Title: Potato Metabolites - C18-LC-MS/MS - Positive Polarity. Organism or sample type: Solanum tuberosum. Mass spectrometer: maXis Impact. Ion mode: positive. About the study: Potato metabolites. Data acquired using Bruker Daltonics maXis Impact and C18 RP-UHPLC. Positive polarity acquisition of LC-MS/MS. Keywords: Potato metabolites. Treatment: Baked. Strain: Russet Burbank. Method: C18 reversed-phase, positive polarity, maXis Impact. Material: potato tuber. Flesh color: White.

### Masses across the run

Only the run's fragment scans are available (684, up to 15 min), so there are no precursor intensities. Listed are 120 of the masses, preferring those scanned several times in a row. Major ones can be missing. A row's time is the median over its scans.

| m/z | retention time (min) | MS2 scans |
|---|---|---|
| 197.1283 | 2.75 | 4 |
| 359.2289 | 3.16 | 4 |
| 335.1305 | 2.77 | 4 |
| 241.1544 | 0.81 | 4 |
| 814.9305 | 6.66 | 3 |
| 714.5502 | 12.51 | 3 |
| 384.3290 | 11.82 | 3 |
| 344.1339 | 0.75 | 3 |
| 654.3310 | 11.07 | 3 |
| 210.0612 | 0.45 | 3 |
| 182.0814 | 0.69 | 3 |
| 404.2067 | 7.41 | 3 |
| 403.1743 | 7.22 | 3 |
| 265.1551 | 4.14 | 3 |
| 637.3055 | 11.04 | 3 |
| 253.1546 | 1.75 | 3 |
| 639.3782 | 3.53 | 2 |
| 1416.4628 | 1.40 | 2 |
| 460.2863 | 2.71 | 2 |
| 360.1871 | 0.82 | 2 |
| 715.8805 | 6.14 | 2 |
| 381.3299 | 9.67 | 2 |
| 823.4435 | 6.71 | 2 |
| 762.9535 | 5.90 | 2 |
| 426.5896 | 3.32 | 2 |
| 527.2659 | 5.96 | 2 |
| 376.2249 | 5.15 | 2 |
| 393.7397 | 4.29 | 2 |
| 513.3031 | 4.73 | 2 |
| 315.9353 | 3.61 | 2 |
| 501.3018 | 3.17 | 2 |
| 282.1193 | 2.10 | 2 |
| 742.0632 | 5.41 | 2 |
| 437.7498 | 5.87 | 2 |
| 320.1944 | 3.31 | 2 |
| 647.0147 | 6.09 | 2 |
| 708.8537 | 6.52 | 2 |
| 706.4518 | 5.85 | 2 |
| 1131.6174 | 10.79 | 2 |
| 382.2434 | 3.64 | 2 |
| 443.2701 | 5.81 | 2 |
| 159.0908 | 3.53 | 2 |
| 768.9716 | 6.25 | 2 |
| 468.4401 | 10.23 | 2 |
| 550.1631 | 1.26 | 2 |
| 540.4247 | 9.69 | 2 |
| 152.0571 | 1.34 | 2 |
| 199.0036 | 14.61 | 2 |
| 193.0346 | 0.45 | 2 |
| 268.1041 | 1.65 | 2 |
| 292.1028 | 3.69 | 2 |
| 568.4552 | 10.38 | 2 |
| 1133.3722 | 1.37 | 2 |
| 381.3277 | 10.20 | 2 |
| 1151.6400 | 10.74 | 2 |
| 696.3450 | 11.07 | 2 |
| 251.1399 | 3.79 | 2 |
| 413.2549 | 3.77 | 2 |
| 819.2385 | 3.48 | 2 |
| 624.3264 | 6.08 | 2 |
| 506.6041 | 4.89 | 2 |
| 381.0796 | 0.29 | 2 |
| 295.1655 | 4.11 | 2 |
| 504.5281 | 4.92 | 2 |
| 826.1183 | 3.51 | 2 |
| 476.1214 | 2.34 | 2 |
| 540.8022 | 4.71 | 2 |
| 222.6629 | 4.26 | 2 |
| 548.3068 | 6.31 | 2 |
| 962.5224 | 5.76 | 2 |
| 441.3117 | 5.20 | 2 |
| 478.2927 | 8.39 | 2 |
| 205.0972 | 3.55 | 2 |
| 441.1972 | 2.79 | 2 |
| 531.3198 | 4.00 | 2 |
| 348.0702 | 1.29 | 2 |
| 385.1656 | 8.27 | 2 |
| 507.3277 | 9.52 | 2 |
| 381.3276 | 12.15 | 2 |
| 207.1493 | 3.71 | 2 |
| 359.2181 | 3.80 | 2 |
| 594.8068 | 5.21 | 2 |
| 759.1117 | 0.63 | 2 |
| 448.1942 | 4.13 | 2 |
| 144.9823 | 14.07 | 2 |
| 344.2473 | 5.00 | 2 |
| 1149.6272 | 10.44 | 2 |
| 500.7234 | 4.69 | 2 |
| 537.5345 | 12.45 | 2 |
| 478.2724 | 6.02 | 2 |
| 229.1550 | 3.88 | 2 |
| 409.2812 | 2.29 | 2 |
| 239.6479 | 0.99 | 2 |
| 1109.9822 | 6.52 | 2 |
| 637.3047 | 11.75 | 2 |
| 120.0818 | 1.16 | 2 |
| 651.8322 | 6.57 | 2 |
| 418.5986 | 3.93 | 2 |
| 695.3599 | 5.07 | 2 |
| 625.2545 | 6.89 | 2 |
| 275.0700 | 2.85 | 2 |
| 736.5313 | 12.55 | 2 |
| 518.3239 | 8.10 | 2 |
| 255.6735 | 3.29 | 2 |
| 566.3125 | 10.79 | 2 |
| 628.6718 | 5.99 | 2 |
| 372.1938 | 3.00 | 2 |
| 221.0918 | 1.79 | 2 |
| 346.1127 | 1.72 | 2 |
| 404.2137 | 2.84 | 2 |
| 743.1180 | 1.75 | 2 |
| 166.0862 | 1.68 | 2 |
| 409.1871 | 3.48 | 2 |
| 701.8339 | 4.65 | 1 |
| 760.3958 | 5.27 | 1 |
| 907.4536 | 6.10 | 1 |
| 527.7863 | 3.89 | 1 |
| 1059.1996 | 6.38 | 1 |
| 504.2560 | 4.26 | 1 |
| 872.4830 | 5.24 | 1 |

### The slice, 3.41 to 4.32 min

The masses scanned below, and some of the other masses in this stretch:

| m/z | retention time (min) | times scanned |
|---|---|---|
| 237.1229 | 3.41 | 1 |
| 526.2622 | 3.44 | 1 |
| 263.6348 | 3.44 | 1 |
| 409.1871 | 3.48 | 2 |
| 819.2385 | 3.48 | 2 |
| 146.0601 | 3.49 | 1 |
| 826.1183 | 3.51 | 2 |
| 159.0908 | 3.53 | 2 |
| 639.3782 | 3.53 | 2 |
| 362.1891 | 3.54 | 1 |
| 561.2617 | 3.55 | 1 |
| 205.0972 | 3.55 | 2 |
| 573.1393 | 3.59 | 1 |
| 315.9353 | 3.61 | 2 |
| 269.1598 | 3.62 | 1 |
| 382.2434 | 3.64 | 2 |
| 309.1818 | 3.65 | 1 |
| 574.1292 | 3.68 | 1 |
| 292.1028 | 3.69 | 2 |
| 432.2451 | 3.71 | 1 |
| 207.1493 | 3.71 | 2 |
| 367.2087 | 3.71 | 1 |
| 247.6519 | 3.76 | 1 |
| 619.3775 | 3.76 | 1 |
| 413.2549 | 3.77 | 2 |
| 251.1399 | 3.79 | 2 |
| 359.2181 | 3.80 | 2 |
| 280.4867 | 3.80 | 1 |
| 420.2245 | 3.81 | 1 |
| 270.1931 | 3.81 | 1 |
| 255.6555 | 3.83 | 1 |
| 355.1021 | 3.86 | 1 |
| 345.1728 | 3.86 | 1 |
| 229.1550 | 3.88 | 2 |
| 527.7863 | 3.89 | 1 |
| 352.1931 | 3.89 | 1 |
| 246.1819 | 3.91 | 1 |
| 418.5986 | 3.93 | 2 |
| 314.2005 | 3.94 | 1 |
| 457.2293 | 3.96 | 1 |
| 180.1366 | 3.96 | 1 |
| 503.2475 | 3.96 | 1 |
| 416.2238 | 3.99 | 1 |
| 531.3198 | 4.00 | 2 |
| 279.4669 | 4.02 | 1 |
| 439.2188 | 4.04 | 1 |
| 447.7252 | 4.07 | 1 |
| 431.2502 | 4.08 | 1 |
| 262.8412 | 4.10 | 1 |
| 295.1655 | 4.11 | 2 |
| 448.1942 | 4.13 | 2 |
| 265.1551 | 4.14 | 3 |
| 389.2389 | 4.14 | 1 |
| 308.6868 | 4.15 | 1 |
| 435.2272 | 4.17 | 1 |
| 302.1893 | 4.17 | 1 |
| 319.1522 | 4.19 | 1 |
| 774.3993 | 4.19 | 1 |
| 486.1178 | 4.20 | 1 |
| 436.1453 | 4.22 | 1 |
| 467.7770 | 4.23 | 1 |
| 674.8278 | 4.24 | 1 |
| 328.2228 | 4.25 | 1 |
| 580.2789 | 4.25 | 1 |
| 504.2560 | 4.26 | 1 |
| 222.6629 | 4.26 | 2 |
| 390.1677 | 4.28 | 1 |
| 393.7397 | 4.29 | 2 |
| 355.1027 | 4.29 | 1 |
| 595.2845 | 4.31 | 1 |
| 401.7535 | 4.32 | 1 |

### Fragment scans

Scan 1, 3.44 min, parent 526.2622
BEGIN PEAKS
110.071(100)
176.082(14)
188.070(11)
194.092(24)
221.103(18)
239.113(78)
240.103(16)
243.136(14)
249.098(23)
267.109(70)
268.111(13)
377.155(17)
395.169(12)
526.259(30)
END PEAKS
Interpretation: C22H36N7O8+; most likely C22H35N7O8 as [M+H]+. No structure assigned. (p = 0.91). Likely class: Polypeptides.
Ranked candidates for C22H35N7O8 [M+H]+: CC(C)CC(NC(=O)C(CCC(N)=O)NC(=O)C(CCC(=O)O)NC(=O)C(N)Cc1cnc[nH]1)C(=O)O (in silico) 0.09; CCC(C)C(NC(=O)C(CCC(N)=O)NC(=O)C(CCC(=O)O)NC(=O)C(N)Cc1cnc[nH]1)C(=O)O (in silico) 0.05; none of these 0.86
Peaks: 110.071 C5H8N3+; 176.082 C9H10N3O+; 188.070 C11H10NO2+; 194.092 C9H12N3O2+; 240.103 C15H14NO2+; 243.136 C12H15N6+; 377.155 C16H21N6O5+; 526.259 C22H36N7O8+ precursor

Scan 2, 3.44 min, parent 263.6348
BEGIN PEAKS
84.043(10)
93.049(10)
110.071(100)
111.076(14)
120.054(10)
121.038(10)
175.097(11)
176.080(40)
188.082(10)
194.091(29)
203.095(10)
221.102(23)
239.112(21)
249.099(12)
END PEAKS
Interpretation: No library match. No formula scored well.

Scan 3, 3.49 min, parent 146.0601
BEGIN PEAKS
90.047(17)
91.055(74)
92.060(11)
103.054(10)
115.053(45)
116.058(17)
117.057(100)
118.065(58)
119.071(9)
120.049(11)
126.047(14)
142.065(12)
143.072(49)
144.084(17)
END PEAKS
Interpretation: The ion is C9H8NO+. (p = 1.00). Likely class: Indoles and derivatives. Possibly formed in the source.
Peaks: 90.047 C7H6+•; 91.055 C7H7+ (loss of C2HNO); 103.054 C8H7+ (loss of HNCO); 117.057 C8H7N+•; 118.065 C8H8N+ (loss of CO)

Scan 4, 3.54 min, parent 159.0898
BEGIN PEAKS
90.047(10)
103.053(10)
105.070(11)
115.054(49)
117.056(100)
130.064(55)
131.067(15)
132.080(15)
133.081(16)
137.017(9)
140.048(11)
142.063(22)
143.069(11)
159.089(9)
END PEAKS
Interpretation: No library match. No formula scored well. Precursor loses NH3 to 142.063, HCN to 132.080. By mass alone: 115.054 C9H7+, 105.070 C8H9+.

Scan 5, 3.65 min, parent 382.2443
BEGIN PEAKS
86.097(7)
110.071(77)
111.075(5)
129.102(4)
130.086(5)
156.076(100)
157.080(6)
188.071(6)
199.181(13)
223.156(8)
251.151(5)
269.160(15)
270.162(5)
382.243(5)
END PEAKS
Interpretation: [M+H]+ of C18H31N5O4; a weak lead is CCC(C)C(NC(=O)C(N)CC(C)C)C(=O)NC(Cc1cnc[nH]1)C(=O)O or something close to it. (p = 0.52). Likely class: Polypeptides.
Peaks: 86.097 C5H12N+; 110.071 C5H8N3+; 130.086 C6H12NO2+; 156.076 C6H10N3O2+; 188.071 C11H10NO2+; 199.181 C11H23N2O+; 223.156 C11H19N4O+; 251.151 C12H19N4O2+; 269.160 C12H21N4O3+; 382.243 C18H32N5O4+ precursor

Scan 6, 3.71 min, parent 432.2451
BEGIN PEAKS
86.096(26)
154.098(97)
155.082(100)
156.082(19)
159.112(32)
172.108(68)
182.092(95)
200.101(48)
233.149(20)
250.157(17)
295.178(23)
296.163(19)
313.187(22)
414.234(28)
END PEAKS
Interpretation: C18H34N5O7+; most likely C18H33N5O7 as [M+H]+. No structure assigned. (p = 0.95).
Ranked candidates for C18H33N5O7 [M+H]+: CC(C)CC(NC(=O)C(C)NC(=O)C(N)CCC(N)=O)C(=O)NC(C(=O)O)C(C)O (in silico) 0.12; CCC(C)C(NC(=O)C(C)NC(=O)C(N)CCC(N)=O)C(=O)NC(C(=O)O)C(C)O (in silico) 0.04; none of these 0.84
Peaks: 86.096 C5H12N+; 154.098 C7H12N3O+; 155.082 C7H11N2O2+; 159.112 C7H15N2O2+; 172.108 C7H14N3O2+; 182.092 C8H12N3O2+; 233.149 C10H21N2O4+; 250.157 C15H22O3+•; 313.187 C14H25N4O4+; 414.234 C18H32N5O6+ (loss of H2O)

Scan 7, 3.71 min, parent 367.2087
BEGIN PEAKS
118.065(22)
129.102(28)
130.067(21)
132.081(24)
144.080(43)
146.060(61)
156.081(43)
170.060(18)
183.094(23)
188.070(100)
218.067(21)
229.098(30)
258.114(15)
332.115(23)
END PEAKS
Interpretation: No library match. No formula scored well. By mass alone: 156.081 C11H10N+, 144.080 C10H10N+, 132.081 C9H10N+, 118.065 C8H8N+.

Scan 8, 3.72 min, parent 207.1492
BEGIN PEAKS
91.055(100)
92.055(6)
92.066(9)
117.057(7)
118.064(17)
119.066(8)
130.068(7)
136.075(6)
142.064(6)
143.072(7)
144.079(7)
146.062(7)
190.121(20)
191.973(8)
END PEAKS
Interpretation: C12H19N2O+; most likely C12H18N2O as [M+H]+. No structure assigned. (p = 0.94).
Peaks: 91.055 C7H7+; 136.075 C8H10NO+ (loss of C4H9N); 190.121 C12H16NO+ (loss of NH3)

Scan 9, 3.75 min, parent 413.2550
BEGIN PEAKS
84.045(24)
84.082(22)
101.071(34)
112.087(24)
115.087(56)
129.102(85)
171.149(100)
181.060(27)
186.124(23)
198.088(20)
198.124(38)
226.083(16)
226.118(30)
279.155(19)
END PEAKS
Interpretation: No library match. No formula scored well. By mass alone: 115.087 C5H11N2O+, 101.071 C4H9N2O+, 84.082 C5H10N+, 84.045 C4H6NO+. Possible markers: 84.082 (lysine or pipecolate immonium), 84.045 (glutamate or glutamine fragment).

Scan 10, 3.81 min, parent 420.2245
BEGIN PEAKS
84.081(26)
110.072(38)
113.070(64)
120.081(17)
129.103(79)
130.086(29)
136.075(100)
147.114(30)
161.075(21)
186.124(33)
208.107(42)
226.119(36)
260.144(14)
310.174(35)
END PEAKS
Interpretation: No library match. No formula scored well. By mass alone: 113.070 C5H9N2O+, 84.081 C5H10N+. Possible markers: 84.081 (lysine or pipecolate immonium).

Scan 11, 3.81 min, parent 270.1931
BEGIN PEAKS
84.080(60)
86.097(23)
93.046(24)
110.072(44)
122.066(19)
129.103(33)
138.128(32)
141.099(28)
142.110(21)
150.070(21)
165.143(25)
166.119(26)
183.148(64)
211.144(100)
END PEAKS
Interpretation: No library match. No formula scored well. By mass alone: 138.128 C9H16N+, 86.097 C5H12N+, 84.080 C5H10N+. Possible markers: 86.097 (leucine or isoleucine immonium), 84.080 (lysine or pipecolate immonium).

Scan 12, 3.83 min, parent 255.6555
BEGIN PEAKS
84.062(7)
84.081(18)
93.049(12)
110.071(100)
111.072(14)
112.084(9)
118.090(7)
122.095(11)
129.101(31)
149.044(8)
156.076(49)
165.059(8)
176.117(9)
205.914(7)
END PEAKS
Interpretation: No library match. No formula scored well.

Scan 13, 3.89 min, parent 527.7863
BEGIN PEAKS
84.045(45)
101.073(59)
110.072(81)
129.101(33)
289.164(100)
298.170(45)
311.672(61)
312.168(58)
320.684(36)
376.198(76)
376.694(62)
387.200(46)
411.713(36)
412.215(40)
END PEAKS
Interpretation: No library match. No formula scored well. By mass alone: 84.045 C4H6NO+. Possible markers: 84.045 (glutamate or glutamine fragment).

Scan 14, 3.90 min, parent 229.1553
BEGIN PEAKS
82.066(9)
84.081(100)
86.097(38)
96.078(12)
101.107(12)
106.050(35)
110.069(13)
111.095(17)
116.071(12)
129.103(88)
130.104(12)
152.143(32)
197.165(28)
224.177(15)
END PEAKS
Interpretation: C11H21N2O3+; most likely C11H20N2O3 as [M+H]+. No structure assigned. A better scan would help confirm this. (p = 0.76).
Peaks: 82.066 C5H8N+; 84.081 C5H10N+; 86.097 C5H12N+; 101.107 C5H13N2+; 106.050 C3H8NO3+; 116.071 C5H10NO2+; 152.143 C10H18N+ (loss of CH3NO3)

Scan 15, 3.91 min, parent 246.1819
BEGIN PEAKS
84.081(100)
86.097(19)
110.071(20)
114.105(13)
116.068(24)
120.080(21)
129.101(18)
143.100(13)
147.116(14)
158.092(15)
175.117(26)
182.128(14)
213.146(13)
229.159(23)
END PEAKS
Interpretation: [M+H]+ of C11H23N3O3; a weak lead is Lysylvaline, CC(C)C(NC(=O)C(N)CCCCN)C(=O)O or something close to it. (p = 0.58).
Ranked candidates for C11H23N3O3 [M+H]+: Lysylvaline, CC(C)C(NC(=O)C(N)CCCCN)C(=O)O 0.34; Valyllysine, CC(C)C(N)C(=O)NC(CCCCN)C(=O)O 0.15; none of these 0.51
Peaks: 84.081 C5H10N+; 86.097 C5H12N+; 110.071 C5H8N3+; 158.092 C6H12N3O2+ (loss of C5H12O); 182.128 C9H16N3O+

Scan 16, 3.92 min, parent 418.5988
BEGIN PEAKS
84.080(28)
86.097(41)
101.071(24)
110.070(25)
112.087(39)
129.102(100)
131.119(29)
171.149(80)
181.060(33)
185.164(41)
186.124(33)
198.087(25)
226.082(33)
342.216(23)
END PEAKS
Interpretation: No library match. No formula scored well. By mass alone: 101.071 C4H9N2O+, 86.097 C5H12N+, 84.080 C5H10N+. Possible markers: 86.097 (leucine or isoleucine immonium), 84.080 (lysine or pipecolate immonium).

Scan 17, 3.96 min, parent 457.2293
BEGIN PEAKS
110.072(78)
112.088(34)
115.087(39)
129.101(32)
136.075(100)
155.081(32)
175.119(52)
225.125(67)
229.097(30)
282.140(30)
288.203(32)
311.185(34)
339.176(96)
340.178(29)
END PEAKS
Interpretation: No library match. No formula scored well. By mass alone: 115.087 C5H11N2O+.

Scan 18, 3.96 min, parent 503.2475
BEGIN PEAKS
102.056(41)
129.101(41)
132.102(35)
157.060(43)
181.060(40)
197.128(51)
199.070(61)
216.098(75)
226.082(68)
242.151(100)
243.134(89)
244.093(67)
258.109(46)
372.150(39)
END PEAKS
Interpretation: C20H35N6O9+; most likely C20H34N6O9 as [M+H]+. No structure assigned. (p = 0.92). Likely class: Polypeptides.
Peaks: 102.056 C4H8NO2+; 132.102 C6H14NO2+; 157.060 C6H9N2O3+; 181.060 C8H9N2O3+; 197.128 C10H17N2O2+; 216.098 C8H14N3O4+; 226.082 C9H12N3O4+; 242.151 C11H20N3O3+; 244.093 C9H14N3O5+; 258.109 C10H16N3O5+; 372.150 C14H22N5O7+

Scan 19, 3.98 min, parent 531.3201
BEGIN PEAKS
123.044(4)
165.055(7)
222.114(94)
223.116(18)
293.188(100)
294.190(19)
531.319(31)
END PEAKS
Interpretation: Likely Kukoamine A, O=C(CCc1ccc(O)c(O)c1)NCCCNCCCCNCCCNC(=O)CCc1ccc(O)c(O)c1 (C28H42N4O6, [M+H]+). (p = 0.80). Likely class: Phenols.
Ranked candidates for C28H42N4O6 [M+H]+: Kukoamine A, O=C(CCc1ccc(O)c(O)c1)NCCCNCCCCNCCCNC(=O)CCc1ccc(O)c(O)c1 0.80; Kukoamine B, NCCCN(CCCCNCCCNC(=O)CCc1ccc(O)c(O)c1)C(=O)CCc1ccc(O)c(O)c1 0.14; none of these 0.06
Peaks: 123.044 C7H7O2+ from *Cc1ccc(O)c(O)c1; 165.055 C9H9O3+ from *C(=O)CCc1ccc(O)c(O)c1; 222.114 C15H14N2+•; 531.319 C28H43N4O6+ precursor

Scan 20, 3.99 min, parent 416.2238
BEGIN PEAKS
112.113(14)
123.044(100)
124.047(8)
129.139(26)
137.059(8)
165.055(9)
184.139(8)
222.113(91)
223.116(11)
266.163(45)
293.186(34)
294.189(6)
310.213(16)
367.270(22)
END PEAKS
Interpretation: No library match. No formula scored well. By mass alone: 129.139 C7H17N2+, 112.113 C7H14N+.

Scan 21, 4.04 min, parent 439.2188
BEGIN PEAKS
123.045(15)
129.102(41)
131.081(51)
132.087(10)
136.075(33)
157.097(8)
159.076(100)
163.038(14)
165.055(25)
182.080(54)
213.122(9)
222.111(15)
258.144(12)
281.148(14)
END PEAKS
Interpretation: C20H31N4O7+; most likely C20H30N4O7 as [M+H]+. No structure assigned. (p = 0.95). Likely class: Polypeptides.
Ranked candidates for C20H30N4O7 [M+H]+: CC(C)C(NC(=O)CNC(=O)C(N)C(C)O)C(=O)NC(Cc1ccc(O)cc1)C(=O)O (in silico) 0.18; none of these 0.82
Peaks: 123.045 C7H7O2+; 131.081 C5H11N2O2+; 136.075 C8H10NO+; 157.097 C7H13N2O2+; 159.076 C6H11N2O3+; 165.055 C9H9O3+; 213.122 C10H17N2O3+; 258.144 C11H20N3O4+; 281.148 C14H21N2O4+

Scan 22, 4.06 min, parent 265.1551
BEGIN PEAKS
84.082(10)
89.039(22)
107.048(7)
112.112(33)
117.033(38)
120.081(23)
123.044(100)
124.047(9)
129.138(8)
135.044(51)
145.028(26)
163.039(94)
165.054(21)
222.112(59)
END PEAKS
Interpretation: C14H21N2O3+; most likely C14H20N2O3 as [M+H]+. No structure assigned. (p = 0.80).
Ranked candidates for C14H20N2O3 [M+H]+: N-(5-aminopentyl)-3-(3,4-dihydroxyphenyl)prop-2-enamide, NCCCCCNC(=O)C=Cc1ccc(O)c(O)c1 (in silico) 0.15; none of these 0.85
Peaks: 84.082 C5H10N+; 89.039 C7H5+; 107.048 C7H7O+; 112.112 C7H14N+; 117.033 C8H5O+; 123.044 C7H7O2+; 129.138 C7H17N2+; 135.044 C8H7O2+; 145.028 C9H5O2+; 163.039 C9H7O3+; 165.054 C9H9O3+; 222.112 C12H16NO3+ (loss of C2H5N)

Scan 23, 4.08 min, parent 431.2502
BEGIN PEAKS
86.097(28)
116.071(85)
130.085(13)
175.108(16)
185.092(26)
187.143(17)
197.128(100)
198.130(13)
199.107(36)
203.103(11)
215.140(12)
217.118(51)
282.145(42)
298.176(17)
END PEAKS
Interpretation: C19H35N4O7+; most likely C19H34N4O7 as [M+H]+. No structure assigned. (p = 0.99).
Ranked candidates for C19H34N4O7 [M+H]+: CC(C)CC(N)C(=O)NC(C(=O)NC(C(=O)N1CCCC1C(=O)O)C(C)O)C(C)O (in silico) 0.07; CCC(C)C(N)C(=O)NC(C(=O)NC(C(=O)N1CCCC1C(=O)O)C(C)O)C(C)O (in silico) 0.04; none of these 0.89
Peaks: 86.097 C5H12N+; 116.071 C5H10NO2+; 130.085 C6H12NO2+; 175.108 C7H15N2O3+; 185.092 C8H13N2O3+; 187.143 C9H19N2O2+; 197.128 C10H17N2O2+; 199.107 C9H15N2O3+; 203.103 C8H15N2O4+; 215.140 C10H19N2O3+; 217.118 C9H17N2O4+; 282.145 C13H20N3O4+; 298.176 C14H24N3O4+

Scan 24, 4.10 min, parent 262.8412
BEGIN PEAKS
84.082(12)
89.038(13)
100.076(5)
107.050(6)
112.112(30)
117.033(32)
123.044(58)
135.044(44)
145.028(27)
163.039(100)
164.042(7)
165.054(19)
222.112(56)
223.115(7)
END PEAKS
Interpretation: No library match. No formula scored well.

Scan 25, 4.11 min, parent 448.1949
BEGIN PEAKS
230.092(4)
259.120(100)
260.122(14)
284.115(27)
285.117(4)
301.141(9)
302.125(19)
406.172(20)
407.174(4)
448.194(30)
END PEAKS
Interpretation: [M+H]+ of C19H25N7O6; best candidate, uncertain: NC1=NC2NCC(CNc3ccc(C(=O)NC(CCC(=O)O)C(=O)O)cc3)NC2C(=O)N1. (p = 0.58).
Ranked candidates for C19H25N7O6 [M+H]+: NC1=NC2NCC(CNc3ccc(C(=O)NC(CCC(=O)O)C(=O)O)cc3)NC2C(=O)N1 0.58; none of these 0.42
Peaks: 230.092 C12H12N3O2+; 259.120 C13H15N4O2+; 302.125 C14H16N5O3+; 406.172 C18H24N5O6+ (loss of CH2N2); 448.194 C19H26N7O6+ precursor

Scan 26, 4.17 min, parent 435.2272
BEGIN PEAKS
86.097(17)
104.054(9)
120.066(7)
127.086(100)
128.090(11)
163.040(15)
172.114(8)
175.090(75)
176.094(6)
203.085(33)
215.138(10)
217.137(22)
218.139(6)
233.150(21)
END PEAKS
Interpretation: C18H35N4O6S+; most likely C18H34N4O6S as [M+H]+. No structure assigned. (p = 0.95). Likely class: Polypeptides.
Ranked candidates for C18H34N4O6S [M+H]+: CSCCC(NC(=O)C(C)N)C(=O)NC(CC(C)C)C(=O)NC(C(=O)O)C(C)O (in silico) 0.09; CCC(C)C(NC(=O)C(CCSC)NC(=O)C(C)N)C(=O)NC(C(=O)O)C(C)O (in silico) 0.04; none of these 0.87
Peaks: 86.097 C5H12N+; 104.054 C4H10NS+; 127.086 C6H11N2O+; 163.040 C9H7O3+; 175.090 C7H15N2OS+; 215.138 C10H19N2O3+; 217.137 C10H21N2OS+; 233.150 C10H21N2O4+

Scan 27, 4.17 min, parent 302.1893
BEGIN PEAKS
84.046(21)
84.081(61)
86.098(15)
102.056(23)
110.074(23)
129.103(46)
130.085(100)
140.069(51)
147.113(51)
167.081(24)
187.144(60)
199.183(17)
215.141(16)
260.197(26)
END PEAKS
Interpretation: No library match. Tentative formulas, best first: C14H28N3O2S+, score 0.24. By mass alone: 102.056 C4H8NO2+, 84.081 C5H10N+. Possible markers: 84.081 (lysine or pipecolate immonium).

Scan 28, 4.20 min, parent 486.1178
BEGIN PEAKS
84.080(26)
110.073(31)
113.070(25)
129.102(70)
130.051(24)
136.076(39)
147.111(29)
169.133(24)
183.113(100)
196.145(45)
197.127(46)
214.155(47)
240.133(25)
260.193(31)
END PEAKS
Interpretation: C19H24N3O10S+; most likely C19H23N3O10S as [M+H]+. No structure assigned. (p = 0.90). Likely class: Carboxylic acids and derivatives. A better scan would help confirm this.
Peaks: 84.080 C5H10N+; 113.070 C5H9N2O+; 130.051 C5H8NO3+; 136.076 C8H10NO+; 169.133 C9H17N2O+; 183.113 C9H15N2O2+; 196.145 C10H18N3O+; 197.127 C10H17N2O2+; 240.133 C11H18N3O3+

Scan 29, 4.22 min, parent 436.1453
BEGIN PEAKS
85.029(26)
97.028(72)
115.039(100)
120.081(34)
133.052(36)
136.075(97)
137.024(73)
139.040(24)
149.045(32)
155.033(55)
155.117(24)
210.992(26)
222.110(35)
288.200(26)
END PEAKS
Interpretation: Tentative composition C17H26NO12+. A better scan would help confirm this. (p = 0.89).
Peaks: 85.029 C4H5O2+; 97.028 C5H5O2+; 115.039 C5H7O3+; 137.024 C7H5O3+; 149.045 C5H9O5+; 155.033 C7H7O4+

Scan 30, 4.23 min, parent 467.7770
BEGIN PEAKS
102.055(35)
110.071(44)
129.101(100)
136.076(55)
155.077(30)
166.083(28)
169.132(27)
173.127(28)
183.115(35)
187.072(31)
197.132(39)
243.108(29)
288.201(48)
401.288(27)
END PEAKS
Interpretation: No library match. No formula scored well. By mass alone: 102.055 C4H8NO2+.

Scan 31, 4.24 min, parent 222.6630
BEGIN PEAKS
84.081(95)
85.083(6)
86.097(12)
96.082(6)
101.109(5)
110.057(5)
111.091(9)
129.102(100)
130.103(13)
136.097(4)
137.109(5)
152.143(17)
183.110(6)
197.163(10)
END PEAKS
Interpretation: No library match. No formula scored well.

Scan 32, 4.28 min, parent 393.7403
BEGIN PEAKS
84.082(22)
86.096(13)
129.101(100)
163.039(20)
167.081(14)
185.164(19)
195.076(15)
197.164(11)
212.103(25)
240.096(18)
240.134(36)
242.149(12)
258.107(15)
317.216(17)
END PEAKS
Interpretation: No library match. No formula scored well. By mass alone: 86.096 C5H12N+.

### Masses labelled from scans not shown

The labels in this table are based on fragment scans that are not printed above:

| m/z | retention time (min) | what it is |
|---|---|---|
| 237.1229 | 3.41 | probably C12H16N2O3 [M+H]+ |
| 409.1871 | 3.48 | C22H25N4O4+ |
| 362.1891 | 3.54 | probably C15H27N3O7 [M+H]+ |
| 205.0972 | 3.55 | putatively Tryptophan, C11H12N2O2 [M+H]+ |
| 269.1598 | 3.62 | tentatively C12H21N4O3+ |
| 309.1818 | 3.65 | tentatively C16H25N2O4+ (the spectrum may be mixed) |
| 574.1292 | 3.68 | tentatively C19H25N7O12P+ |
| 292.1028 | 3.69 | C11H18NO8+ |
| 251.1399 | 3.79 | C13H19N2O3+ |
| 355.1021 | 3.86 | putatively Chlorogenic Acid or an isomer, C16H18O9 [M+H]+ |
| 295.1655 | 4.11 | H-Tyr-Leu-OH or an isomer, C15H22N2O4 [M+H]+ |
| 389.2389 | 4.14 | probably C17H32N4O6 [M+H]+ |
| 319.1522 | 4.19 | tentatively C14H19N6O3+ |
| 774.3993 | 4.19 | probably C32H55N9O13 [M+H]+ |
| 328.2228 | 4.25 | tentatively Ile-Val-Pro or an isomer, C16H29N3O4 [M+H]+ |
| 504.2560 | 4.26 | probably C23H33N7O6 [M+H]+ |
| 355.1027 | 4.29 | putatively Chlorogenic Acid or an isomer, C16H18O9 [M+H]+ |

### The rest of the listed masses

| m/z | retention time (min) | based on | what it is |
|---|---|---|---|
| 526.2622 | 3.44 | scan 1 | probably C22H35N7O8 [M+H]+ |
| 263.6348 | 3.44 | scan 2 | unknown |
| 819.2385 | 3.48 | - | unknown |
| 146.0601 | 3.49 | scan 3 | C9H8NO+ |
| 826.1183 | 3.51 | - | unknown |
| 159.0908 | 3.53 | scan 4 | unknown |
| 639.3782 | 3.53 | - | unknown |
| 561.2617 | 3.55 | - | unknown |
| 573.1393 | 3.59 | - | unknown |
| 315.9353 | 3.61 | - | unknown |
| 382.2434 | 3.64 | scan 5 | tentatively CCC(C)C(NC(=O)C(N)CC(C)C)C(=O)NC(Cc1cnc[nH]1)C(=O)O or an isomer, C18H31N5O4 [M+H]+ |
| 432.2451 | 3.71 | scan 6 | probably C18H33N5O7 [M+H]+ |
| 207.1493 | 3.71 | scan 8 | probably C12H18N2O [M+H]+ |
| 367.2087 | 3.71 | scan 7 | unknown |
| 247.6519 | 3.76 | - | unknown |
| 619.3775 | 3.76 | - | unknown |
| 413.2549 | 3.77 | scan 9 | unknown |
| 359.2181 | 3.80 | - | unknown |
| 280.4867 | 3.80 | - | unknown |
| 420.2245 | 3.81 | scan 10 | unknown |
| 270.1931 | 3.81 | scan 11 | unknown |
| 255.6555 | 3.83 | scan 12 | unknown |
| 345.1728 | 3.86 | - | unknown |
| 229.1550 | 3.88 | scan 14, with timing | probably [M+H-NH3]+ of the molecule that gives 246.1819 (tentatively Lysylvaline or an isomer) |
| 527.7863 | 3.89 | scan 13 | unknown |
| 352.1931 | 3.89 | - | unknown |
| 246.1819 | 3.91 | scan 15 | tentatively Lysylvaline or an isomer, C11H23N3O3 [M+H]+ |
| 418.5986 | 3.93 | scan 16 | unknown |
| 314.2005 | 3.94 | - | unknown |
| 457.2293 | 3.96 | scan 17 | unknown |
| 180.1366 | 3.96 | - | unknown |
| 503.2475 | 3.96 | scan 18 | probably C20H34N6O9 [M+H]+ |
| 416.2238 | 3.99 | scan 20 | unknown |
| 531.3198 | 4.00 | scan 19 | likely Kukoamine A, C28H42N4O6 [M+H]+ |
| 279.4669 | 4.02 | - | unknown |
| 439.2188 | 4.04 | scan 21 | probably C20H30N4O7 [M+H]+ |
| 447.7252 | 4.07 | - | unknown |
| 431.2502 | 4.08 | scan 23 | probably C19H34N4O7 [M+H]+ |
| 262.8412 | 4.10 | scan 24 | unknown |
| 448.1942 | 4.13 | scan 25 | tentatively NC1=NC2NCC(CNc3ccc(C(=O)NC(CCC(=O)O)C(=O)O)cc3)NC2C(=O)N1, C19H25N7O6 [M+H]+ |
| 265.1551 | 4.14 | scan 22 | probably C14H20N2O3 [M+H]+ |
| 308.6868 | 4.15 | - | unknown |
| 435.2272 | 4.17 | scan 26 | probably C18H34N4O6S [M+H]+ |
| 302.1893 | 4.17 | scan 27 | unknown |
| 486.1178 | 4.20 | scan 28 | probably C19H23N3O10S [M+H]+ |
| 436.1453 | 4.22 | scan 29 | tentatively C17H26NO12+ |
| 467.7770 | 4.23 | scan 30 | unknown |
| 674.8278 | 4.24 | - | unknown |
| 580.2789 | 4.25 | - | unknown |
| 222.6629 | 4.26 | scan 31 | unknown |
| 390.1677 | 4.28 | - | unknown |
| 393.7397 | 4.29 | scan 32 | unknown |
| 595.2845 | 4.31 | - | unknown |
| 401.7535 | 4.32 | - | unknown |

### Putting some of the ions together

- At 3.91 min, 2 masses probably come from one molecule, tentatively Lysylvaline or an isomer (C11H23N3O3): 246.1819 [M+H]+ and 229.1550 [M+H-NH3]+.